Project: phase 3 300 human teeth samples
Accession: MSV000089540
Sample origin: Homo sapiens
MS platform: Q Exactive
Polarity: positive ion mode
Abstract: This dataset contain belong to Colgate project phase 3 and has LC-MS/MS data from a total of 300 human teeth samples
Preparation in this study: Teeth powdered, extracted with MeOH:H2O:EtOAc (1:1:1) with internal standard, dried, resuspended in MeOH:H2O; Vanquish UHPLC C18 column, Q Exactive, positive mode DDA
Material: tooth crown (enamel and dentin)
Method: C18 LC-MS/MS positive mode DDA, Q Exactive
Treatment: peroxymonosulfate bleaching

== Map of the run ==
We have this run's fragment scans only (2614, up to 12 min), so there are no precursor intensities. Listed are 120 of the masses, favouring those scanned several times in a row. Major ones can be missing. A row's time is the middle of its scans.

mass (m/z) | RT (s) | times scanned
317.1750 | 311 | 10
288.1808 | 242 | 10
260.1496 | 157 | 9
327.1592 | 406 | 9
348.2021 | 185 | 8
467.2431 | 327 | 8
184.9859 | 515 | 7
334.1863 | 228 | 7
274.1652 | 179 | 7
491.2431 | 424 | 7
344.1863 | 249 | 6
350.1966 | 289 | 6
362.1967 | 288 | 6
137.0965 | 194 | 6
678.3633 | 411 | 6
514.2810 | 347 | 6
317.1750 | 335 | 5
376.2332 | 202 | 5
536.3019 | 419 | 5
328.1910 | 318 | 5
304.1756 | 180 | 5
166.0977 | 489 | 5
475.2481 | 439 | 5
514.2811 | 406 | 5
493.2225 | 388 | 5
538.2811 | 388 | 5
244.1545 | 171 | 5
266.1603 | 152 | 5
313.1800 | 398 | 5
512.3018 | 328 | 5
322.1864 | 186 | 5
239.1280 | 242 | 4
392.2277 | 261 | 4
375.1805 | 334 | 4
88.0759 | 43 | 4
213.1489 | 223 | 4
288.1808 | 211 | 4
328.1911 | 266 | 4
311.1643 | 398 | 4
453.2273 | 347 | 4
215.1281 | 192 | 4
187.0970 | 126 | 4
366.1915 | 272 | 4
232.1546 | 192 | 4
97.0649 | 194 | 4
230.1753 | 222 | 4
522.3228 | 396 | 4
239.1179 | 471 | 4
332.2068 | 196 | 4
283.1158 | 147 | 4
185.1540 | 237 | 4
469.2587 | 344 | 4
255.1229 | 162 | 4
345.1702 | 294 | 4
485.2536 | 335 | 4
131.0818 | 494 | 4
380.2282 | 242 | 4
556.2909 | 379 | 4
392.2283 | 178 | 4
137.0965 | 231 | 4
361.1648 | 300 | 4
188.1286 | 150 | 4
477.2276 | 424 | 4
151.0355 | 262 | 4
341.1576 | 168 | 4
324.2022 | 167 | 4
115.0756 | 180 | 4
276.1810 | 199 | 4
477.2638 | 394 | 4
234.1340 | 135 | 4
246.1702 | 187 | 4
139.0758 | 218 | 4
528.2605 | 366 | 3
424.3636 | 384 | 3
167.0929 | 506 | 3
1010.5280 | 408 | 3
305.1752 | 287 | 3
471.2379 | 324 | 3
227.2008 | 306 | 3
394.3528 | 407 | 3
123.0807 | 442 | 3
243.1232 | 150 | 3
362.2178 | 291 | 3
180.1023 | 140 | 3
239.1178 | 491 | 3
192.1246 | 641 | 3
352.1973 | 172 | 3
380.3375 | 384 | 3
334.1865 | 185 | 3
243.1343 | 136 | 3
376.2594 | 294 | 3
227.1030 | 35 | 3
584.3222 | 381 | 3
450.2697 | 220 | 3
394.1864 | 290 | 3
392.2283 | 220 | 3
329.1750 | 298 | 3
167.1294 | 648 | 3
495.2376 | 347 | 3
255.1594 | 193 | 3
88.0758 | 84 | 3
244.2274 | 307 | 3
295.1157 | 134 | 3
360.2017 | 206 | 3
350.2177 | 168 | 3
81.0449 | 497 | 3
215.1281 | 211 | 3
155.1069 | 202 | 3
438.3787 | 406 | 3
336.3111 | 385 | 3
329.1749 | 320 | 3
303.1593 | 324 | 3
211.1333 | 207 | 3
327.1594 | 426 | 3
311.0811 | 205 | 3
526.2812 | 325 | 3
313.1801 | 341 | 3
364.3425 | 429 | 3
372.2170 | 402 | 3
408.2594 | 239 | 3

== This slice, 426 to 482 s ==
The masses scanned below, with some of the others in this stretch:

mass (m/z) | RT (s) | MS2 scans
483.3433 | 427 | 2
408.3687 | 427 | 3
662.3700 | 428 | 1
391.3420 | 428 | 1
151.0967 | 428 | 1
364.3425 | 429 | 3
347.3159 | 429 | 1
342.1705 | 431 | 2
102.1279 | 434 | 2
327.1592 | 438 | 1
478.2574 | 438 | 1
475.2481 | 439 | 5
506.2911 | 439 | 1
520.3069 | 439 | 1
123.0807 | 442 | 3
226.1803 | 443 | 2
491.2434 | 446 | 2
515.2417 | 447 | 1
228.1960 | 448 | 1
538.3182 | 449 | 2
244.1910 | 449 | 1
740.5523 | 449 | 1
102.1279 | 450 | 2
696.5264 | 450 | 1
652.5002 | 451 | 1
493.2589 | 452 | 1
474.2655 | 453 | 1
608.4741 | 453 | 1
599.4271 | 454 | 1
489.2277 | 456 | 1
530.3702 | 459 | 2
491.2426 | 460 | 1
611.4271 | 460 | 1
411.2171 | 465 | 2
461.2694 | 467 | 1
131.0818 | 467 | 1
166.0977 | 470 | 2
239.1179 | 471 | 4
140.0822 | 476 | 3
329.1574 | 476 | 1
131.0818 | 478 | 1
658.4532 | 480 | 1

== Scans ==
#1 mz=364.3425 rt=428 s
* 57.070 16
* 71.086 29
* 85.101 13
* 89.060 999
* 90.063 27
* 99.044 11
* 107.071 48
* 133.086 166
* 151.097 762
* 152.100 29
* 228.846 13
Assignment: Tentatively 2-[2-(2-tetradecoxyethoxy)ethoxy]ethanol, CCCCCCCCCCCCCCOCCOCCOCCO or a related isomer (C20H42O4, [M+NH4]+). Class: Organooxygen compounds.
Annotated peaks: 107.071 C4H11O3+; 151.097 C6H15O4+

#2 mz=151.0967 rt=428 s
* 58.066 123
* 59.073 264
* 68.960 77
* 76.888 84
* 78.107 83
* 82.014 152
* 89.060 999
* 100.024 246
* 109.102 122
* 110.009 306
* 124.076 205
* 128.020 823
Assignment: Likely Triethylene glycol, OCCOCCOCCO (C6H14O4, [M+H]+). Some main peaks are unassigned, so the spectrum may be mixed.

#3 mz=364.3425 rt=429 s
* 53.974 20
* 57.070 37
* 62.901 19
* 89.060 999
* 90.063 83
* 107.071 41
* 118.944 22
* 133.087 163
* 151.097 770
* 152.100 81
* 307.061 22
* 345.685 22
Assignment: Tentatively 2-[2-(2-tetradecoxyethoxy)ethoxy]ethanol, CCCCCCCCCCCCCCOCCOCCOCCO or a related isomer (C20H42O4, [M+NH4]+). Class: Organooxygen compounds.
Annotated peaks: 107.071 C4H11O3+; 151.097 C6H15O4+

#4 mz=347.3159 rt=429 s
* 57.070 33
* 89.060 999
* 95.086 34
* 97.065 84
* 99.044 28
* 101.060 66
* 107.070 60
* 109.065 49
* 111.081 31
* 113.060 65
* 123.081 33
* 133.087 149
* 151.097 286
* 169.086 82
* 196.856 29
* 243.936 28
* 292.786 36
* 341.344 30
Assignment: Elutes with scan 1, and together they fit one molecule, C20H42O4, as [M+NH4]+ there and [M+H]+ here. Tentatively 2-[2-(2-tetradecoxyethoxy)ethoxy]ethanol, CCCCCCCCCCCCCCOCCOCCOCCO or a related isomer (C20H42O4, [M+H]+). Class: Organooxygen compounds.
Annotated peaks: 97.065 C6H9O+; 101.060 C5H9O2+; 107.070 C4H11O3+; 109.065 C7H9O+; 113.060 C6H9O2+; 151.097 C6H15O4+

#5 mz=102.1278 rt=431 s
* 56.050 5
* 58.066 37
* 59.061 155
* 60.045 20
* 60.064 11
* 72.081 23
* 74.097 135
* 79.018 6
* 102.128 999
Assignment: Ion formula C6H16N+; adduct and structure open. Class: Organonitrogen compounds.
Annotated peaks: 58.066 C3H8N+ (C3H8 lost); 72.081 C4H10N+ (C2H6 lost); 74.097 C4H12N+ (C2H4 lost); 102.128 C6H16N+ precursor

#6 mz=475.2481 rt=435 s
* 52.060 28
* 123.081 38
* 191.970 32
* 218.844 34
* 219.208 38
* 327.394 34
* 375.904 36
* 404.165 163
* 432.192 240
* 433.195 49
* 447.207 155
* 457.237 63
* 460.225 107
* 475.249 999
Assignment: Ion formula probably C30H35O5+. This ion alone may not settle the call.

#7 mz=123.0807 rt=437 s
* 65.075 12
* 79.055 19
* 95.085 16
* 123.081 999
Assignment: Likely formula C8H10O ([M+H]+, ion C8H11O+).
Annotated peaks: 79.055 C6H7+ (C2H4O lost); 95.085 C7H11+ (CO lost)

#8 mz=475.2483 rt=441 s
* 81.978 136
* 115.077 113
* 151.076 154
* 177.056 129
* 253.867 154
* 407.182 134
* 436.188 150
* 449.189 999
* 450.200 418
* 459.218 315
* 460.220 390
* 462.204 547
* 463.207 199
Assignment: Ion formula probably C30H35O5+. This ion alone may not settle the call. Some main peaks are unassigned, so the spectrum may be mixed.

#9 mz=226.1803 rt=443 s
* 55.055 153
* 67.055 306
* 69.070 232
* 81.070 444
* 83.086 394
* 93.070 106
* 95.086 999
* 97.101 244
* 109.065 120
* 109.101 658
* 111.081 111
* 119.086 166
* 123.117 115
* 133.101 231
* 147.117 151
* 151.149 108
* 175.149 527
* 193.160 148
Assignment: Ion formula probably C13H24NO2+.
Annotated peaks: 55.055 C4H7+; 67.055 C5H7+; 69.070 C5H9+; 81.070 C6H9+; 83.086 C6H11+; 93.070 C7H9+; 95.086 C7H11+; 97.101 C7H13+; 109.065 C7H9O+; 109.101 C8H13+; 111.081 C7H11O+; 119.086 C9H11+; 123.117 C9H15+; 133.101 C10H13+; 147.117 C11H15+; 151.149 C11H19+ (C2H5NO2 lost)

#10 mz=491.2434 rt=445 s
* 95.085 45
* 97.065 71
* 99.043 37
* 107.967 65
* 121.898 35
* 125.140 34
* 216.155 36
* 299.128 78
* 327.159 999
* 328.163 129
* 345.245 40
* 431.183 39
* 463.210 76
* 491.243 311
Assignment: Ion formula probably C30H35O6+. A better scan would help confirm this.
Annotated peaks: 95.085 C7H11+; 97.065 C6H9O+; 299.128 C18H19O4+; 327.159 C20H23O4+; 491.243 C30H35O6+ precursor

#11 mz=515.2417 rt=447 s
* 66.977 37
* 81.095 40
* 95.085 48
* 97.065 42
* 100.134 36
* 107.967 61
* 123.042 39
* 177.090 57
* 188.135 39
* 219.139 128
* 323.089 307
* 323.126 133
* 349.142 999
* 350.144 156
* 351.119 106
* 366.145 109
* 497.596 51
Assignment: Ion formula probably C30H36NaO6+. This ion alone may not settle the call.
Annotated peaks: 95.085 C7H11+; 97.065 C6H9O+; 219.139 C14H19O2+; 323.089 C17H16NaO5+; 323.126 C18H20NaO4+; 349.142 C20H22NaO4+; 366.145 C20H23NaO5+•

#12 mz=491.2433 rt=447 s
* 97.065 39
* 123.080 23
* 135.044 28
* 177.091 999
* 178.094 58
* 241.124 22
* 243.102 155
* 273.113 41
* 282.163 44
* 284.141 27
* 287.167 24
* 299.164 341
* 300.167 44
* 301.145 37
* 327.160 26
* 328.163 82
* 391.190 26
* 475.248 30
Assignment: Ion formula probably C30H35O6+.
Annotated peaks: 177.091 C11H13O2+; 243.102 C15H15O3+; 273.113 C16H17O4+; 299.164 C19H23O3+

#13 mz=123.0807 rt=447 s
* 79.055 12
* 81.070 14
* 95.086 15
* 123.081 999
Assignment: Likely formula C8H10O ([M+H]+, ion C8H11O+).
Annotated peaks: 79.055 C6H7+ (C2H4O lost); 81.070 C6H9+ (C2H2O lost); 95.086 C7H11+ (CO lost)
Ranked candidates for C8H10O [M+H]+: 1-methylbicyclo[3.2.0]hept-2-en-6-one, CC12C=CCC1C(=O)C2, p=8%; octa-1,3,6-trien-1-one, CC=CCC=CC=C=O, p=4%; not listed, p=88%

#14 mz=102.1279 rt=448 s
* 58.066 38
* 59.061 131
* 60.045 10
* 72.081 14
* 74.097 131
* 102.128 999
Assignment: Ion formula C6H16N+; adduct and structure open. Class: Organonitrogen compounds.
Annotated peaks: 58.066 C3H8N+ (C3H8 lost); 72.081 C4H10N+ (C2H6 lost); 74.097 C4H12N+ (C2H4 lost); 102.128 C6H16N+ precursor

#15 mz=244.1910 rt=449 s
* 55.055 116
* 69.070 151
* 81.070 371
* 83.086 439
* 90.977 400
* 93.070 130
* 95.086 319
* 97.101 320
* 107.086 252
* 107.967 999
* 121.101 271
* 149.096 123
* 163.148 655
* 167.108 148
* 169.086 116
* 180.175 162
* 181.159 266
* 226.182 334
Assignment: Likely formula C13H25NO3 ([M+H]+, ion C13H26NO3+).
Annotated peaks: 55.055 C4H7+; 69.070 C5H9+; 81.070 C6H9+; 83.086 C6H11+; 93.070 C7H9+; 95.086 C7H11+; 97.101 C7H13+; 107.086 C8H11+; 121.101 C9H13+; 149.096 C10H13O+; 163.148 C12H19+; 167.108 C10H15O2+; 180.175 C12H22N+ (CH2O2 + H2O lost); 181.159 C12H21O+ (CH5NO2 lost); 226.182 C13H24NO2+ (H2O lost)
Ranked candidates for C13H25NO3 [M+H]+: 13-amino-13-oxotridecanoic acid, NC(=O)CCCCCCCCCCCC(=O)O (in silico), p=12%; not listed, p=88%

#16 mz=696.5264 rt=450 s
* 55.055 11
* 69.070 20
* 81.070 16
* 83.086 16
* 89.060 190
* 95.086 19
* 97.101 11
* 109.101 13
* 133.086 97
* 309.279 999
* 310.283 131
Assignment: Tentatively CCCCCCCCC=CCCCCCCCC(=O)OCCOCCOCCOCCOCCOCCOCCOCCOCCO or a related isomer (C36H70O11, [M+NH4]+). Class: Fatty Acyls.
Annotated peaks: 89.060 C4H9O2+; 133.086 C6H13O3+; 309.279 C20H37O2+

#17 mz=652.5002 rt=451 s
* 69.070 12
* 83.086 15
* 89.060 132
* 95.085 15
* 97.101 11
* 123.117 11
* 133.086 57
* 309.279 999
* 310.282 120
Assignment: Tentatively CCCCCCCCC=CCCCCCCCC(=O)OCCOCCOCCOCCOCCOCCOCCOCCO or a related isomer (C34H66O10, [M+NH4]+). Class: Fatty Acyls.
Annotated peaks: 309.279 C20H37O2+

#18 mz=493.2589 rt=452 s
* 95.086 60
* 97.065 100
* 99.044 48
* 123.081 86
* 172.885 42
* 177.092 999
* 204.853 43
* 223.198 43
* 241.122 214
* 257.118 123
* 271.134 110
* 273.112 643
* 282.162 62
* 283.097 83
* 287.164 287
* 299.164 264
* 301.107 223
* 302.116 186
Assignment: Ion formula probably C30H37O6+. A better scan would help confirm this.
Annotated peaks: 95.086 C7H11+; 97.065 C6H9O+; 99.044 C5H7O2+; 177.092 C11H13O2+; 241.122 C16H17O2+; 257.118 C16H17O3+; 271.134 C17H19O3+; 273.112 C16H17O4+; 283.097 C17H15O4+; 287.164 C18H23O3+; 299.164 C19H23O3+; 301.107 C17H17O5+; 302.116 C17H18O5+•

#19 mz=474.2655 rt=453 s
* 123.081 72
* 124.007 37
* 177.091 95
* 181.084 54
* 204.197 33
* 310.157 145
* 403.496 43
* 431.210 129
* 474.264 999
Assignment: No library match. Tentative formulas, best first: C30H36NO4+, score 0.10.

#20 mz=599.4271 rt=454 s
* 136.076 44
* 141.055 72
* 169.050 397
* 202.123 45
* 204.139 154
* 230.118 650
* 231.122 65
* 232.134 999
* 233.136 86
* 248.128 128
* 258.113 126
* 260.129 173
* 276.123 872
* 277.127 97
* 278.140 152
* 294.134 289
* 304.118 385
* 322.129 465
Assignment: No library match. Tentative formulas, best first: C32H59N2O8+, score 0.52. If C32H59N2O8+: assigned product ions: 322.129 C16H20NO6+, 304.118 C16H18NO5+, 294.134 C15H20NO5+, 278.140 C15H20NO4+, 276.123 C15H18NO4+, 260.129 C15H18NO3+, 258.113 C15H16NO3+, 248.128 C14H18NO3+, 232.134 C14H18NO2+, 230.118 C14H16NO2+, 204.139 C13H18NO+, 202.123 C13H16NO+, 169.050 C8H9O4+, 141.055 C7H9O3+, 136.076 C8H10NO+.

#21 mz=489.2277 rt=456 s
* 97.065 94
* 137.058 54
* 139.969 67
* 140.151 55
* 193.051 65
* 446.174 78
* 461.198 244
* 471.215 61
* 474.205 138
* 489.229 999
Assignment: Level 4: C30H33O6+.
Annotated peaks: 97.065 C6H9O+; 193.051 C10H9O4+; 446.174 C27H26O6+•; 461.198 C28H29O6+ (C2H4 lost); 474.205 C29H30O6+•; 489.229 C30H33O6+ precursor

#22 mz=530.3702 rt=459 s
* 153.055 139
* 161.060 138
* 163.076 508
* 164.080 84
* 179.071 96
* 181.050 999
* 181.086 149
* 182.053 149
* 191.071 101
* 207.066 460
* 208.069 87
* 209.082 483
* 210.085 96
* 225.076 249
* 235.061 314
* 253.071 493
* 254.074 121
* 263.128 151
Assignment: Likely formula C28H48O8 ([M+NH4]+, ion C28H52NO8+). A better scan would help confirm this.
Annotated peaks: 153.055 C8H9O3+; 161.060 C10H9O2+; 163.076 C10H11O2+; 179.071 C10H11O3+; 181.050 C9H9O4+; 181.086 C10H13O3+; 191.071 C11H11O3+; 207.066 C11H11O4+; 209.082 C11H13O4+; 225.076 C11H13O5+; 235.061 C12H11O5+; 253.071 C12H13O6+; 263.128 C15H19O4+

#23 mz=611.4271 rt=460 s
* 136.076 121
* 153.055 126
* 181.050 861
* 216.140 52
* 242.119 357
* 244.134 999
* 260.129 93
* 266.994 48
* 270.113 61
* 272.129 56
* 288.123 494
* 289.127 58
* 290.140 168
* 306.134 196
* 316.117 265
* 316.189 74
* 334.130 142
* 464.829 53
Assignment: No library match. No formula scored well. Fragments with one fitting formula: 153.055 C8H9O3+, 136.076 C8H10NO+.

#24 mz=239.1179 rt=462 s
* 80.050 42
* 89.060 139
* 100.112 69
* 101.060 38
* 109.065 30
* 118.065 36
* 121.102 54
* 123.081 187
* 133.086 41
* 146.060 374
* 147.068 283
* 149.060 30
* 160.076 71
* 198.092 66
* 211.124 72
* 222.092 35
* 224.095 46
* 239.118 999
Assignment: Ion formula probably C15H15N2O+. This spectrum alone may not be enough to confirm it.
Annotated peaks: 80.050 C5H6N+; 109.065 C7H9O+; 118.065 C8H8N+; 146.060 C9H8NO+ (C6H7N lost); 147.068 C9H9NO+•; 160.076 C10H10NO+ (C5H5N lost); 198.092 C13H12NO+ (C2H3N lost); 211.124 C14H15N2+ (CO lost); 222.092 C15H12NO+ (NH3 lost); 224.095 C14H12N2O+•; 239.118 C15H15N2O+ precursor

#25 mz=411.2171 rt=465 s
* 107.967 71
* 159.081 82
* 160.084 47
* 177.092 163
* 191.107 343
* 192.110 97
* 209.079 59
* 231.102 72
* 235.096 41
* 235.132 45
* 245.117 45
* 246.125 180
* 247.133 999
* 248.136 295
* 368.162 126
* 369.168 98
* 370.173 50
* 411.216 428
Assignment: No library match. Tentative formulas, best first: C25H31O5+, score 0.83. If C25H31O5+: assigned product ions: 247.133 C15H19O3+, 245.117 C15H17O3+, 235.096 C13H15O4+, 231.102 C14H15O3+, 191.107 C12H15O2+, 177.092 C11H13O2+, 159.081 C11H11O+.

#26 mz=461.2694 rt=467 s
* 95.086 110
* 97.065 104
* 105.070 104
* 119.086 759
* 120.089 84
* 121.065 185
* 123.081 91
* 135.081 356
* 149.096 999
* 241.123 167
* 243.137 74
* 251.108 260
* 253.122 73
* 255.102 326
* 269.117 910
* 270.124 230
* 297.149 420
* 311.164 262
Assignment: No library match. No formula scored well. Fragments with one fitting formula: 149.096 C10H13O+, 135.081 C9H11O+, 121.065 C8H9O+, 119.086 C9H11+, 105.070 C8H9+, 97.065 C6H9O+, 95.086 C7H11+.

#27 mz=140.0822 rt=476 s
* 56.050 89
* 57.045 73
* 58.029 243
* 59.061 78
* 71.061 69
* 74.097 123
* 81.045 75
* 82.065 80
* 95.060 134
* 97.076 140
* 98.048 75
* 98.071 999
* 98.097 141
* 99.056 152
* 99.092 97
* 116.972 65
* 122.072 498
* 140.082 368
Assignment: Likely formula C6H9N3O ([M+H]+, ion C6H10N3O+).
Annotated peaks: 56.050 C3H6N+ (C3H4N2O lost); 57.045 C2H5N2+ (C4H5NO lost); 58.029 C2H4NO+ (C4H6N2 lost); 59.061 C2H7N2+ (C4H3NO lost); 71.061 C3H7N2+ (C3H3NO lost); 81.045 C4H5N2+ (C2H5NO lost); 82.065 C5H8N+ (CH2N2O lost); 95.060 C5H7N2+ (CH3NO lost); 97.076 C5H9N2+ (HNCO lost); 98.071 C4H8N3+ (C2H2O lost); 99.056 C4H7N2O+ (C2H3N lost); 122.072 C6H8N3+ (H2O lost); 140.082 C6H10N3O+ precursor

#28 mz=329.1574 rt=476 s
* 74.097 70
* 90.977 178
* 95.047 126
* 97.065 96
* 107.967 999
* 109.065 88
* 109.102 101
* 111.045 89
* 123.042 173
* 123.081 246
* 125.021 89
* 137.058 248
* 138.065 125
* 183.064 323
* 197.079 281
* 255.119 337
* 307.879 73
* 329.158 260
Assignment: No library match. No formula scored well. Fragments with one fitting formula: 111.045 C6H7O2+, 109.102 C8H13+, 109.065 C7H9O+, 97.065 C6H9O+, 74.097 C4H12N+.

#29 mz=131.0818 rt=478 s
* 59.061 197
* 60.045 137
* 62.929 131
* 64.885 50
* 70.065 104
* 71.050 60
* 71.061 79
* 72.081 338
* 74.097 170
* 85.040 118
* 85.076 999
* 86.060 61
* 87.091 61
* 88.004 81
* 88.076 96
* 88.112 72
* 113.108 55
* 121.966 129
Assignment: Likely formula C5H10N2O2 ([M+H]+, ion C5H11N2O2+). Class: Carboxylic acids and derivatives.
Annotated peaks: 59.061 C2H7N2+ (C3H4O2 lost); 60.045 C2H6NO+ (C3H5NO lost); 70.065 C4H8N+ (CH3NO2 lost); 71.050 C4H7O+ (CH4N2O lost); 71.061 C3H7N2+ (C2H4O2 lost); 72.081 C4H10N+ (CHNO2 lost); 85.040 C3H5N2O+ (C2H6O lost); 85.076 C4H9N2+ (CH2O2 lost); 86.060 C4H8NO+ (CH3NO lost); 87.091 C4H11N2+ (CO2 lost); 88.076 C4H10NO+ (HNCO lost)
Ranked candidates for C5H10N2O2 [M+H]+: O=C(O)C1CCCNN1, p=20%; 1-amino-l-proline, NN1CCCC1C(=O)O, p=6%; piperazine-2-carboxylic acid, O=C(O)C1CNCCN1, p=5%; not listed, p=69%

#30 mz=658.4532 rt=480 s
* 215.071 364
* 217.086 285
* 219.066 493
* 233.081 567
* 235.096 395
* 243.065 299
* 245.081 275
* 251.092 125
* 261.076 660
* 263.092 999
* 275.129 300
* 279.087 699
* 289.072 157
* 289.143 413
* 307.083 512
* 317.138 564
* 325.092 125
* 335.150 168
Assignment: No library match. No formula scored well.

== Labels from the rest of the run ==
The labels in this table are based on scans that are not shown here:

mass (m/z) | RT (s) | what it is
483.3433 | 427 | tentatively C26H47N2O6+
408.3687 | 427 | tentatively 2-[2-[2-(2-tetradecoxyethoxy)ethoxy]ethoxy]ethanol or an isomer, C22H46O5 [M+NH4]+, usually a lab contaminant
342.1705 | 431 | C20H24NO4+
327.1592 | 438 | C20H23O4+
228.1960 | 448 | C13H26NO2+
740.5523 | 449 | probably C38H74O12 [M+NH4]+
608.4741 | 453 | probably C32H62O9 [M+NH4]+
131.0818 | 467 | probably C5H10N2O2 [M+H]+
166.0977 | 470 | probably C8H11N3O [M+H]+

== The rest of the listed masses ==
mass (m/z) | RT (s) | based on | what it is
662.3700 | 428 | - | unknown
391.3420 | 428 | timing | probably [M+H]+ of the molecule that gives 408.3687 (C22H46O5), usually a lab contaminant
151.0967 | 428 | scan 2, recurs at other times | likely Triethylene glycol, C6H14O4 [M+H]+ (the spectrum may be mixed), usually a lab contaminant (perhaps background, or a peak's tail)
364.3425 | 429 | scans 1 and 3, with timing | probably [M+NH4]+ of the molecule that gives 347.3159 (tentatively 2-[2-(2-tetradecoxyethoxy)ethoxy]ethanol or an isomer), usually a lab contaminant
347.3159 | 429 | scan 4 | tentatively 2-[2-(2-tetradecoxyethoxy)ethoxy]ethanol or an isomer, C20H42O4 [M+H]+, usually a lab contaminant
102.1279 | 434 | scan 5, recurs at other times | C6H16N+ (perhaps background, or a peak's tail)
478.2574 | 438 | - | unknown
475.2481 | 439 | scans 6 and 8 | tentatively C30H35O5+
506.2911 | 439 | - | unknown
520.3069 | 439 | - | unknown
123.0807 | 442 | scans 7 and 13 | probably C8H10O [M+H]+
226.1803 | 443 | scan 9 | tentatively C13H24NO2+
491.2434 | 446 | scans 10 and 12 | tentatively C30H35O6+
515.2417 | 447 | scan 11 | tentatively C30H36NaO6+
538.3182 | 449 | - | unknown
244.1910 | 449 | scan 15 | probably C13H25NO3 [M+H]+
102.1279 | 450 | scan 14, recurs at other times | C6H16N+ (perhaps background, or a peak's tail)
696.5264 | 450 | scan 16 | tentatively CCCCCCCCC=CCCCCCCCC(=O)OCCOCCOCCOCCOCCOCCOCCOCCOCCO or an isomer, C36H70O11 [M+NH4]+, usually a lab contaminant
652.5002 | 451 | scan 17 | tentatively CCCCCCCCC=CCCCCCCCC(=O)OCCOCCOCCOCCOCCOCCOCCOCCO or an isomer, C34H66O10 [M+NH4]+, usually a lab contaminant
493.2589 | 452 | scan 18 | tentatively C30H37O6+
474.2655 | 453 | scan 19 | unknown
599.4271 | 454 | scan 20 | unknown
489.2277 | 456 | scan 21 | C30H33O6+
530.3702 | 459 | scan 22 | probably C28H48O8 [M+NH4]+
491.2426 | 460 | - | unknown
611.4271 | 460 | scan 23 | unknown
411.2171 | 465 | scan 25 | unknown
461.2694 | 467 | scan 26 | unknown
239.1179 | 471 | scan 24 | tentatively C15H15N2O+
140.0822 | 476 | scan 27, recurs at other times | probably C6H9N3O [M+H]+ (perhaps background, or a peak's tail)
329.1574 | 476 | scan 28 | unknown
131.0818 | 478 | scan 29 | probably C5H10N2O2 [M+H]+
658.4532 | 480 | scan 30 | unknown

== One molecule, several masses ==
- At 427 s, 2 masses probably come from one molecule, tentatively 2-[2-[2-(2-tetradecoxyethoxy)ethoxy]ethoxy]ethanol or an isomer (C22H46O5), usually a lab contaminant: 408.3687 [M+NH4]+ and 391.3420 [M+H]+.
- At 429 s, 2 masses probably come from one molecule, tentatively 2-[2-(2-tetradecoxyethoxy)ethoxy]ethanol or an isomer (C20H42O4), usually a lab contaminant: 347.3159 [M+H]+ and 364.3425 [M+NH4]+.